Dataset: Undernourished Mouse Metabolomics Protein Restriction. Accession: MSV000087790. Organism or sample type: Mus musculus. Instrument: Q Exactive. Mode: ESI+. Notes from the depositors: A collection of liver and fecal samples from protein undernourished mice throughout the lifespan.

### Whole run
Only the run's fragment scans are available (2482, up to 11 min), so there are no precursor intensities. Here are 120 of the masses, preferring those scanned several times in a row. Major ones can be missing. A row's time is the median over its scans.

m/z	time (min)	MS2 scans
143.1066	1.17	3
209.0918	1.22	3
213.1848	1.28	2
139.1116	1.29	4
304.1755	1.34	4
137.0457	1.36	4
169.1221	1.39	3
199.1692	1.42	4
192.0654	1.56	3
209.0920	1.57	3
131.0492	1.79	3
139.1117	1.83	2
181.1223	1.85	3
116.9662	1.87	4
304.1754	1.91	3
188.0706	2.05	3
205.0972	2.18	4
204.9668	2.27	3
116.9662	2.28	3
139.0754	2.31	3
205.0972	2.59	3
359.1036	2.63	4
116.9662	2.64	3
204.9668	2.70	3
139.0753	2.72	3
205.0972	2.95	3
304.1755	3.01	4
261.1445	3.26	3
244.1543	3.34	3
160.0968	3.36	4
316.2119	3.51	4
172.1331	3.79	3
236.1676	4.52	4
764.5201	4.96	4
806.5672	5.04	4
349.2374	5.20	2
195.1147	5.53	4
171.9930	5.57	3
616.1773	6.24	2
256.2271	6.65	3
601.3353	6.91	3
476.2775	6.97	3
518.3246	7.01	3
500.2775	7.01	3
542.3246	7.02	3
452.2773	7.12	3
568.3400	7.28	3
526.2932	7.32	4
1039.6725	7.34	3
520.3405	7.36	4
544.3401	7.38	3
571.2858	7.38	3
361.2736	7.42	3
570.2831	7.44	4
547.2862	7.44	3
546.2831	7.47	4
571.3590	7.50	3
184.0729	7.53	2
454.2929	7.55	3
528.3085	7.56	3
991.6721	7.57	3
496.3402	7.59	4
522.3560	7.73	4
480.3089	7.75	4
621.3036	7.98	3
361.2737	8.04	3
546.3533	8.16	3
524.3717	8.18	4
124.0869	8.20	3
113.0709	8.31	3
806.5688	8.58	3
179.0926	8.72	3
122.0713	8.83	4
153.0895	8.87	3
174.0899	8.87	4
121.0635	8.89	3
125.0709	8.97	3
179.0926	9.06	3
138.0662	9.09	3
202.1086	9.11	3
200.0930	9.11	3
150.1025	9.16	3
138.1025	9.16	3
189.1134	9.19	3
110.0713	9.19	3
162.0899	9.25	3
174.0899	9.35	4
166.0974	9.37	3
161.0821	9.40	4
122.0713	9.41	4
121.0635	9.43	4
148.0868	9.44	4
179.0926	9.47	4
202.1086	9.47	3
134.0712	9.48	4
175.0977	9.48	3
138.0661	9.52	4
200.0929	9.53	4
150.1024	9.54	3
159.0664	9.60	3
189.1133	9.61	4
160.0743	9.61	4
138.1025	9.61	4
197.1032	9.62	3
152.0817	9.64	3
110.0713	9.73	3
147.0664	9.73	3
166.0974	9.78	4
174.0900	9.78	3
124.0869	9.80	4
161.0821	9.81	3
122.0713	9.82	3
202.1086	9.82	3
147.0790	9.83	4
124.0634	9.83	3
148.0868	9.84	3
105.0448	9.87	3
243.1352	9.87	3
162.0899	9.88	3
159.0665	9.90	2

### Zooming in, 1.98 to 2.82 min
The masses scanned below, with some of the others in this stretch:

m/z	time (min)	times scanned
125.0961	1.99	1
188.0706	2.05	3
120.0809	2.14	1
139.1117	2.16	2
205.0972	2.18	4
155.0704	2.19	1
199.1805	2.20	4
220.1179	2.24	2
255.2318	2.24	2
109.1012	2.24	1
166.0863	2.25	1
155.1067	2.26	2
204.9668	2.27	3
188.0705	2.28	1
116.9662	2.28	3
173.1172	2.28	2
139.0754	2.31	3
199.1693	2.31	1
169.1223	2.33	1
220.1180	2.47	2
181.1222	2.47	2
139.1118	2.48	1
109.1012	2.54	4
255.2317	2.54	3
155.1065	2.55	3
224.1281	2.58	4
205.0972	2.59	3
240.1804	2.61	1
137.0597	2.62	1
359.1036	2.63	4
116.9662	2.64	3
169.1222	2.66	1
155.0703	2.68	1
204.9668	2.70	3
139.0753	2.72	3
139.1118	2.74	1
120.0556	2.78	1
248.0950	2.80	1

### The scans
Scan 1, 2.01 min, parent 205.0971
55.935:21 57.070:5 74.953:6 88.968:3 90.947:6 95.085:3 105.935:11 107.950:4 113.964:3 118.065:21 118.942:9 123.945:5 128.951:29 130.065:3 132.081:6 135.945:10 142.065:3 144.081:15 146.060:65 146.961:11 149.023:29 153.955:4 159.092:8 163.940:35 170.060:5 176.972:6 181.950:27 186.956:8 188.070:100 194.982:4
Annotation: Tentatively Tryptophan, NC(Cc1c[nH]c2ccccc12)C(=O)O or a related isomer (C11H12N2O2, [M+H]+). A better scan would help confirm this. Confidence 0.60.
Structure candidates for C11H12N2O2 [M+H]+, most likely first: Tryptophan, NC(Cc1c[nH]c2ccccc12)C(=O)O, p=47% | something else, p=53%
Peak formulas, by exact mass: 57.070: C4H9+ | 118.065: C8H8N+ | 132.081: C9H10N+ | 144.081: C10H10N+ | 146.060: C9H8NO+ | 159.092: C10H11N2+ | 170.060: C11H8NO+ | 188.070: C11H10NO2+

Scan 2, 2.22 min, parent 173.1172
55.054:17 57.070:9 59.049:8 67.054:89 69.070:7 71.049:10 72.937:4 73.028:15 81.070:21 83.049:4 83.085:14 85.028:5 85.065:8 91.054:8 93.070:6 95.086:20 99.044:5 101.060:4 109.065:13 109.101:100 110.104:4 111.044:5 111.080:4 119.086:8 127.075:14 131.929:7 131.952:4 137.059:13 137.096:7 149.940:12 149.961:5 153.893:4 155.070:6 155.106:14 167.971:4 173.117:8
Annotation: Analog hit: FA 9:2 | [M+H]+ | delta +18.0106 | +H2O. That gives C9H17O3+. The link is tentative.
Peak formulas, by exact mass: 55.054: C4H7+ | 57.070: C4H9+ | 59.049: C3H7O+ | 67.054: C5H7+ | 69.070: C5H9+ | 71.049: C4H7O+ | 81.070: C6H9+ | 83.085: C6H11+ | 85.065: C5H9O+ | 91.054: C7H7+ | 93.070: C7H9+ | 95.086: C7H11+ | 99.044: C5H7O2+ | 109.065: C7H9O+ | 109.101: C8H13+ | 111.080: C7H11O+ | 119.086: C9H11+ | 127.075: C7H11O2+ | 137.096: C9H13O+ | 155.106: C9H15O2+ | 173.117: C9H17O3+ precursor

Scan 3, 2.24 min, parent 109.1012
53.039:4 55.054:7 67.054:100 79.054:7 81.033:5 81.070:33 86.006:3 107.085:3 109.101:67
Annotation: The ion is C8H13+. Confidence 1.00.
Peak formulas, by exact mass: 53.039: C4H5+ | 55.054: C4H7+ | 67.054: C5H7+ | 79.054: C6H7+ | 81.070: C6H9+ | 109.101: C8H13+ precursor

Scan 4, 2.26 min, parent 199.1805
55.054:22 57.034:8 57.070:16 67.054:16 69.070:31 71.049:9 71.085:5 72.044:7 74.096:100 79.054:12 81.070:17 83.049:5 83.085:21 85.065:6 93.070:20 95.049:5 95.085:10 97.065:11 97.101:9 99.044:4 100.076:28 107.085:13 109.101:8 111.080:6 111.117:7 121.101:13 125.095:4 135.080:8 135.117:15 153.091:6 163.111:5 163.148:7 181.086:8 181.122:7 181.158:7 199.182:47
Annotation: Ion C11H23N2O+, likely [M+H]+ of C11H22N2O; structure open. Confidence 0.92. Likely class: Organic carbonic acids and derivatives.
Structure candidates for C11H22N2O [M+H]+, most likely first: 3-cyclohexyl-1,1-diethylurea, CCN(CC)C(=O)NC1CCCCC1, p=32% | something else, p=68%
Peak formulas, by exact mass: 55.054: C4H7+ | 57.034: C3H5O+ | 57.070: C4H9+ | 67.054: C5H7+ | 69.070: C5H9+ | 71.049: C4H7O+ | 71.085: C5H11+ | 72.044: C3H6NO+ | 74.096: C4H12N+ | 79.054: C6H7+ | 81.070: C6H9+ | 83.049: C5H7O+ | 83.085: C6H11+ | 85.065: C5H9O+ | 93.070: C7H9+ | 95.049: C6H7O+ | 95.085: C7H11+ | 97.065: C6H9O+ | 97.101: C7H13+ | 100.076: C5H10NO+ | 107.085: C8H11+ | 109.101: C8H13+ | 111.080: C7H11O+ | 111.117: C8H15+ | 121.101: C9H13+ | 135.117: C10H15+ | 199.182: C11H23N2O+ precursor

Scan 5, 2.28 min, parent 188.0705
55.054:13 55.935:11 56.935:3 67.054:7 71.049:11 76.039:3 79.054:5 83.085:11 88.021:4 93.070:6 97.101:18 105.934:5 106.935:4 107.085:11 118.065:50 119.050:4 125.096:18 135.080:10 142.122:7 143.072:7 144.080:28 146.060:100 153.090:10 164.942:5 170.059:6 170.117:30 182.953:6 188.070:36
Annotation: The ion is C11H10NO2+. Confidence 1.00.
Peak formulas, by exact mass: 67.054: C5H7+ | 79.054: C6H7+ | 118.065: C8H8N+ | 144.080: C10H10N+ | 146.060: C9H8NO+ | 170.059: C11H8NO+ | 188.070: C11H10NO2+ precursor

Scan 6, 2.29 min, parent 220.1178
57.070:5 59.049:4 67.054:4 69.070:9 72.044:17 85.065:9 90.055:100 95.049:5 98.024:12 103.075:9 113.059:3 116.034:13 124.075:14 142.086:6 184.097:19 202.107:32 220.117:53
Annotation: [M+H]+ of pantothenic acid (C9H17NO5); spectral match. CC(C)(CO)C(O)C(=O)NCCC(=O)O. (Organic oxygen compounds / Organooxygen compounds).
Peak formulas, by exact mass: 57.070: C4H9+ | 59.049: C3H7O+ | 67.054: C5H7+ | 69.070: C5H9+ | 72.044: C3H6NO+ | 85.065: C5H9O+ | 90.055: C3H8NO2+ | 95.049: C6H7O+ | 98.024: C4H4NO2+ | 103.075: C5H11O2+ (piece *C(O)C(C)(C)CO) | 113.059: C6H9O2+ | 116.034: C4H6NO3+ (piece *C(=O)NCCC(=O)O) | 124.075: C7H10NO+ | 142.086: C7H12NO2+ | 184.097: C9H14NO3+ | 202.107: C9H16NO4+ | 220.117: C9H18NO5+ precursor

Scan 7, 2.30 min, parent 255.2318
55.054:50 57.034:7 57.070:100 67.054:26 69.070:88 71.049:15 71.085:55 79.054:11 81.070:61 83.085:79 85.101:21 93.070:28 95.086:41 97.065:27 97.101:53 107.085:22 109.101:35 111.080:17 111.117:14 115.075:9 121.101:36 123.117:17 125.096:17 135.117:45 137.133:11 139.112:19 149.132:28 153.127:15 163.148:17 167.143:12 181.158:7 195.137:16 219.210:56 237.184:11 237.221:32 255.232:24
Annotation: The ion is C16H31O2+. Confidence 1.00. Likely class: Fatty Acyls.
Peak formulas, by exact mass: 55.054: C4H7+ | 57.034: C3H5O+ | 57.070: C4H9+ | 67.054: C5H7+ | 69.070: C5H9+ | 71.049: C4H7O+ | 71.085: C5H11+ | 79.054: C6H7+ | 81.070: C6H9+ | 83.085: C6H11+ | 85.101: C6H13+ | 93.070: C7H9+ | 95.086: C7H11+ | 97.065: C6H9O+ | 97.101: C7H13+ | 107.085: C8H11+ | 109.101: C8H13+ | 111.080: C7H11O+ | 111.117: C8H15+ | 115.075: C6H11O2+ | 121.101: C9H13+ | 123.117: C9H15+ | 125.096: C8H13O+ | 135.117: C10H15+ | 137.133: C10H17+ | 139.112: C9H15O+ | 153.127: C10H17O+ | 167.143: C11H19O+ | 181.158: C12H21O+ | 219.210: C16H27+ | 237.221: C16H29O+ | 255.232: C16H31O2+ precursor

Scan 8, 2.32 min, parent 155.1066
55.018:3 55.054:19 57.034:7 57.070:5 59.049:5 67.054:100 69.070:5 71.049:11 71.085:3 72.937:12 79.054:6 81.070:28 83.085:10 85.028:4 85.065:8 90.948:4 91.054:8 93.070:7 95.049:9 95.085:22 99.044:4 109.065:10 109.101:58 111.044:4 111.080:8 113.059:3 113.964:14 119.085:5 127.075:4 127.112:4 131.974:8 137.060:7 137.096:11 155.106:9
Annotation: Ion C9H15O2+, likely [M+H]+ of C9H14O2; structure open. Confidence 0.83.
Peak formulas, by exact mass: 55.054: C4H7+ | 57.034: C3H5O+ | 57.070: C4H9+ | 59.049: C3H7O+ | 67.054: C5H7+ | 69.070: C5H9+ | 71.049: C4H7O+ | 79.054: C6H7+ | 81.070: C6H9+ | 83.085: C6H11+ | 85.028: C4H5O2+ | 85.065: C5H9O+ | 91.054: C7H7+ | 93.070: C7H9+ | 95.049: C6H7O+ | 95.085: C7H11+ | 99.044: C5H7O2+ | 109.065: C7H9O+ | 109.101: C8H13+ | 111.044: C6H7O2+ | 111.080: C7H11O+ | 119.085: C9H11+ | 127.112: C8H15O+ | 137.096: C9H13O+ | 155.106: C9H15O2+ precursor

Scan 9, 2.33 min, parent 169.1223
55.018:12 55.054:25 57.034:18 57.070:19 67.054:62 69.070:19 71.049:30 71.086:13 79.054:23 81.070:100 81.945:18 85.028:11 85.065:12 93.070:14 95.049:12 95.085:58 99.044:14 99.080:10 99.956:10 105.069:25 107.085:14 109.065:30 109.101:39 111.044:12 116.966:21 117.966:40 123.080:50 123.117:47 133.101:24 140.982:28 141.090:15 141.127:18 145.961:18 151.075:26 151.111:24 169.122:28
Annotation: The ion is C10H17O2+. Confidence 1.00.
Peak formulas, by exact mass: 55.018: C3H3O+ | 55.054: C4H7+ | 57.034: C3H5O+ | 57.070: C4H9+ | 67.054: C5H7+ | 69.070: C5H9+ | 71.049: C4H7O+ | 71.086: C5H11+ | 79.054: C6H7+ | 81.070: C6H9+ | 85.028: C4H5O2+ | 85.065: C5H9O+ | 93.070: C7H9+ | 95.049: C6H7O+ | 95.085: C7H11+ | 99.044: C5H7O2+ | 99.080: C6H11O+ | 105.069: C8H9+ | 107.085: C8H11+ | 109.065: C7H9O+ | 109.101: C8H13+ | 111.044: C6H7O2+ | 123.080: C8H11O+ | 123.117: C9H15+ | 133.101: C10H13+ | 141.090: C8H13O2+ | 141.127: C9H17O+ | 151.111: C10H15O+ | 169.122: C10H17O2+ precursor

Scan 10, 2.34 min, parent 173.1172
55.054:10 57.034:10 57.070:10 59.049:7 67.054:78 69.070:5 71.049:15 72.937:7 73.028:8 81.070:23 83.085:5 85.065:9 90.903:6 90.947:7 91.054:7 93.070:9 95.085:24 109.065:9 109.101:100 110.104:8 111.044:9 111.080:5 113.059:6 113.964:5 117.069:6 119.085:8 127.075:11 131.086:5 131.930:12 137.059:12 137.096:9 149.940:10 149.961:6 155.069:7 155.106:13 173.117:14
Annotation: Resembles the [M+H]+ spectrum of FA 9:2 (m/z 155.1067); the precursor differs by +H2O. Ion formula C9H17O3+. The formula is firmer than the structure.
Peak formulas, by exact mass: 55.054: C4H7+ | 57.034: C3H5O+ | 57.070: C4H9+ | 59.049: C3H7O+ | 67.054: C5H7+ | 69.070: C5H9+ | 71.049: C4H7O+ | 81.070: C6H9+ | 83.085: C6H11+ | 85.065: C5H9O+ | 91.054: C7H7+ | 93.070: C7H9+ | 95.085: C7H11+ | 109.065: C7H9O+ | 109.101: C8H13+ | 111.080: C7H11O+ | 113.059: C6H9O2+ | 119.085: C9H11+ | 127.075: C7H11O2+ | 137.096: C9H13O+ | 155.106: C9H15O2+ | 173.117: C9H17O3+ precursor

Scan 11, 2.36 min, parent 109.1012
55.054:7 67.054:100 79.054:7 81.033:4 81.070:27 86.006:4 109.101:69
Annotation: The ion is C8H13+. Confidence 1.00.
Peak formulas, by exact mass: 55.054: C4H7+ | 67.054: C5H7+ | 79.054: C6H7+ | 81.070: C6H9+ | 109.101: C8H13+ precursor

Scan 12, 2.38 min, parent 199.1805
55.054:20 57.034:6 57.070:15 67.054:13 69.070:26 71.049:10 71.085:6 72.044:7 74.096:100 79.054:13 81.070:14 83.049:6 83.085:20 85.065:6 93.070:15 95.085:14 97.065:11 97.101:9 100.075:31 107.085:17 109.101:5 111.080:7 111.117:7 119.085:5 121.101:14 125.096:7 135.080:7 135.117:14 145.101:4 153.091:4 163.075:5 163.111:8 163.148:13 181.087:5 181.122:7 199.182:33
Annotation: Ion C11H23N2O+, likely [M+H]+ of C11H22N2O; structure open. Confidence 0.93. Likely class: Organic carbonic acids and derivatives.
Structure candidates for C11H22N2O [M+H]+, most likely first: 3-cyclohexyl-1,1-diethylurea, CCN(CC)C(=O)NC1CCCCC1, p=32% | something else, p=68%
Peak formulas, by exact mass: 55.054: C4H7+ | 57.034: C3H5O+ | 57.070: C4H9+ | 67.054: C5H7+ | 69.070: C5H9+ | 71.049: C4H7O+ | 71.085: C5H11+ | 72.044: C3H6NO+ | 74.096: C4H12N+ | 79.054: C6H7+ | 81.070: C6H9+ | 83.049: C5H7O+ | 83.085: C6H11+ | 85.065: C5H9O+ | 93.070: C7H9+ | 95.085: C7H11+ | 97.065: C6H9O+ | 97.101: C7H13+ | 100.075: C5H10NO+ | 107.085: C8H11+ | 109.101: C8H13+ | 111.080: C7H11O+ | 111.117: C8H15+ | 121.101: C9H13+ | 125.096: C8H13O+ | 135.117: C10H15+ | 199.182: C11H23N2O+ precursor

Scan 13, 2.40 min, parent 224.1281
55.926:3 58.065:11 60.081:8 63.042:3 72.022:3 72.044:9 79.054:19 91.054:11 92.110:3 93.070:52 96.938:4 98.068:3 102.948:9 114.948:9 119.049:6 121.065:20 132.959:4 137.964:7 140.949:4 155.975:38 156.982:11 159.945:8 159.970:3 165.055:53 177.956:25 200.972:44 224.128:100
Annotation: The ion is C12H18NO3+. Confidence 1.00.
Peak formulas, by exact mass: 58.065: C3H8N+ | 60.081: C3H10N+ | 72.044: C3H6NO+ | 79.054: C6H7+ | 91.054: C7H7+ | 93.070: C7H9+ | 119.049: C8H7O+ | 121.065: C8H9O+ | 165.055: C9H9O3+ | 224.128: C12H18NO3+ precursor

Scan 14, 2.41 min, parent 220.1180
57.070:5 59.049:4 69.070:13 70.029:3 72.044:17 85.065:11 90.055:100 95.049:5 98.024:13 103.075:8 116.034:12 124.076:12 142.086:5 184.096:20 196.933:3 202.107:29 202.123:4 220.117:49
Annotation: [M+H]+, C9H17NO5, CC(C)(CO)C(O)C(=O)NCCC(=O)O, pantothenic acid [level 2]. Class: Organooxygen compounds.
Peak formulas, by exact mass: 57.070: C4H9+ | 59.049: C3H7O+ | 69.070: C5H9+ | 70.029: C3H4NO+ | 72.044: C3H6NO+ | 85.065: C5H9O+ | 90.055: C3H8NO2+ | 95.049: C6H7O+ | 98.024: C4H4NO2+ | 103.075: C5H11O2+ (piece *C(O)C(C)(C)CO) | 116.034: C4H6NO3+ (piece *C(=O)NCCC(=O)O) | 124.076: C7H10NO+ | 142.086: C7H12NO2+ | 184.096: C9H14NO3+ | 202.107: C9H16NO4+ | 220.117: C9H18NO5+ precursor

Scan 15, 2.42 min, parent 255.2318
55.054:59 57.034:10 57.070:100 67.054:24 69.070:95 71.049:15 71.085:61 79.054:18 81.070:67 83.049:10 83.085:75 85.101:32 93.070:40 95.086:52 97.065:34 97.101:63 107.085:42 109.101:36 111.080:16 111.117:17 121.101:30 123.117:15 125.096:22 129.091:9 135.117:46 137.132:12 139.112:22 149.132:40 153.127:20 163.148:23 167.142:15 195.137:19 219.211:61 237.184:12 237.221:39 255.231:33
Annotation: The ion is C16H31O2+. Confidence 1.00. Likely class: Fatty Acyls.
Peak formulas, by exact mass: 55.054: C4H7+ | 57.034: C3H5O+ | 57.070: C4H9+ | 67.054: C5H7+ | 69.070: C5H9+ | 71.049: C4H7O+ | 71.085: C5H11+ | 79.054: C6H7+ | 81.070: C6H9+ | 83.049: C5H7O+ | 83.085: C6H11+ | 85.101: C6H13+ | 93.070: C7H9+ | 95.086: C7H11+ | 97.065: C6H9O+ | 97.101: C7H13+ | 107.085: C8H11+ | 109.101: C8H13+ | 111.080: C7H11O+ | 111.117: C8H15+ | 121.101: C9H13+ | 123.117: C9H15+ | 125.096: C8H13O+ | 129.091: C7H13O2+ | 135.117: C10H15+ | 137.132: C10H17+ | 139.112: C9H15O+ | 153.127: C10H17O+ | 167.142: C11H19O+ | 219.211: C16H27+ | 237.221: C16H29O+ | 255.231: C16H31O2+ precursor

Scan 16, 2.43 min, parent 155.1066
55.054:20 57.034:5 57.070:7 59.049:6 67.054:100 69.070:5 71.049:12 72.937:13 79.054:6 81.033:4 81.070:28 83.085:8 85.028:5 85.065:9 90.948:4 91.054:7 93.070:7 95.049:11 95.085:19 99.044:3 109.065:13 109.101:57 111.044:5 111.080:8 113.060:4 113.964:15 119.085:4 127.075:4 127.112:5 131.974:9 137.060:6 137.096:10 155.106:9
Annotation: Ion C9H15O2+, likely [M+H]+ of C9H14O2; structure open. Confidence 0.84.
Peak formulas, by exact mass: 55.054: C4H7+ | 57.034: C3H5O+ | 57.070: C4H9+ | 59.049: C3H7O+ | 67.054: C5H7+ | 69.070: C5H9+ | 71.049: C4H7O+ | 79.054: C6H7+ | 81.070: C6H9+ | 83.085: C6H11+ | 85.028: C4H5O2+ | 85.065: C5H9O+ | 91.054: C7H7+ | 93.070: C7H9+ | 95.049: C6H7O+ | 95.085: C7H11+ | 109.065: C7H9O+ | 109.101: C8H13+ | 111.044: C6H7O2+ | 111.080: C7H11O+ | 113.060: C6H9O2+ | 127.075: C7H11O2+ | 127.112: C8H15O+ | 137.096: C9H13O+ | 155.106: C9H15O2+ precursor

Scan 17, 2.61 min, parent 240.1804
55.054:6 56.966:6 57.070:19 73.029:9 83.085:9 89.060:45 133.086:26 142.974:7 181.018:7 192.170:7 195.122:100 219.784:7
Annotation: Tentative composition C10H26NO5+. The call may need more than this one scan. Confidence 0.82.
Structure candidates for C10H22O5 [M+NH4]+, most likely first: 3,6,9,12-Tetraoxatetradecan-1-ol, CCOCCOCCOCCOCCO, p=36% | something else, p=64%
Peak formulas, by exact mass: 55.054: C4H7+ | 57.070: C4H9+ | 73.029: C3H5O2+ | 83.085: C6H11+ | 89.060: C4H9O2+ | 195.122: C8H19O5+

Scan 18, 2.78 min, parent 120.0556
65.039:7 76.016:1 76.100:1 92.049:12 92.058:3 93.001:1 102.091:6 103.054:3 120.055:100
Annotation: The ion is C6H6N3+.

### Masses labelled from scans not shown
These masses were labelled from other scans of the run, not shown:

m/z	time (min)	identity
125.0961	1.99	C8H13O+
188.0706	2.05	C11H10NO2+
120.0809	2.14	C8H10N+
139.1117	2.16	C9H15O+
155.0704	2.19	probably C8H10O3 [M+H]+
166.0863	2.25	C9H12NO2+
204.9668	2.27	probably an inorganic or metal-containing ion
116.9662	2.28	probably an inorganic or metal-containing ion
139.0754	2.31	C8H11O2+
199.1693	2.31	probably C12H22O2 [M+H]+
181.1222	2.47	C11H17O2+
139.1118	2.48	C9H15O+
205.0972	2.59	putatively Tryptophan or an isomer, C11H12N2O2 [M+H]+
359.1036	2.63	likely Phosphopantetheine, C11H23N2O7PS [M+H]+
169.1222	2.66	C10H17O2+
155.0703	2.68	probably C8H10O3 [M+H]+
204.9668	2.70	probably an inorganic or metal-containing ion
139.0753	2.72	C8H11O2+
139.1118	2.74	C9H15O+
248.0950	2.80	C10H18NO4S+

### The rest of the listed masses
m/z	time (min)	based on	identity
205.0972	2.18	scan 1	tentatively Tryptophan or an isomer, C11H12N2O2 [M+H]+
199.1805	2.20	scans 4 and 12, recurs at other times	probably C11H22N2O [M+H]+ (perhaps background, or a peak's tail)
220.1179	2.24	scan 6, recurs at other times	putatively pantothenic acid, C9H17NO5 [M+H]+ (perhaps background, or a peak's tail)
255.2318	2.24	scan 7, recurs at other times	C16H31O2+ (perhaps background, or a peak's tail)
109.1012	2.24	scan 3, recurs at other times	C8H13+ (perhaps background, or a peak's tail)
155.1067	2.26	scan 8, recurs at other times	probably C9H14O2 [M+H]+ (perhaps background, or a peak's tail)
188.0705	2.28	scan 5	C11H10NO2+
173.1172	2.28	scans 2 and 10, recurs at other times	C9H17O3+ (perhaps background, or a peak's tail)
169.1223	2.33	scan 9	C10H17O2+
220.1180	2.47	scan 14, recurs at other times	putatively pantothenic acid, C9H17NO5 [M+H]+ (perhaps background, or a peak's tail)
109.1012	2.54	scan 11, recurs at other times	C8H13+ (perhaps background, or a peak's tail)
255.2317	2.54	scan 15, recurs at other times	C16H31O2+ (perhaps background, or a peak's tail)
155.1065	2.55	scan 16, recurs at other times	probably C9H14O2 [M+H]+ (perhaps background, or a peak's tail)
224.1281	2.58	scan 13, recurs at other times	C12H18NO3+ (perhaps background, or a peak's tail)
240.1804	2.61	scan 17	tentatively C10H26NO5+
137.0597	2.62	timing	probably [M+H-H2O]+ of the molecule that gives 155.0703 (C8H10O3)
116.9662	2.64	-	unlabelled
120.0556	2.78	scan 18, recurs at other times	probably C6H6N3+ (perhaps background, or a peak's tail)

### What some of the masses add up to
- At 2.68 min, 2 masses probably come from one molecule, C8H10O3: 155.0703 [M+H]+ and 137.0597 [M+H-H2O]+.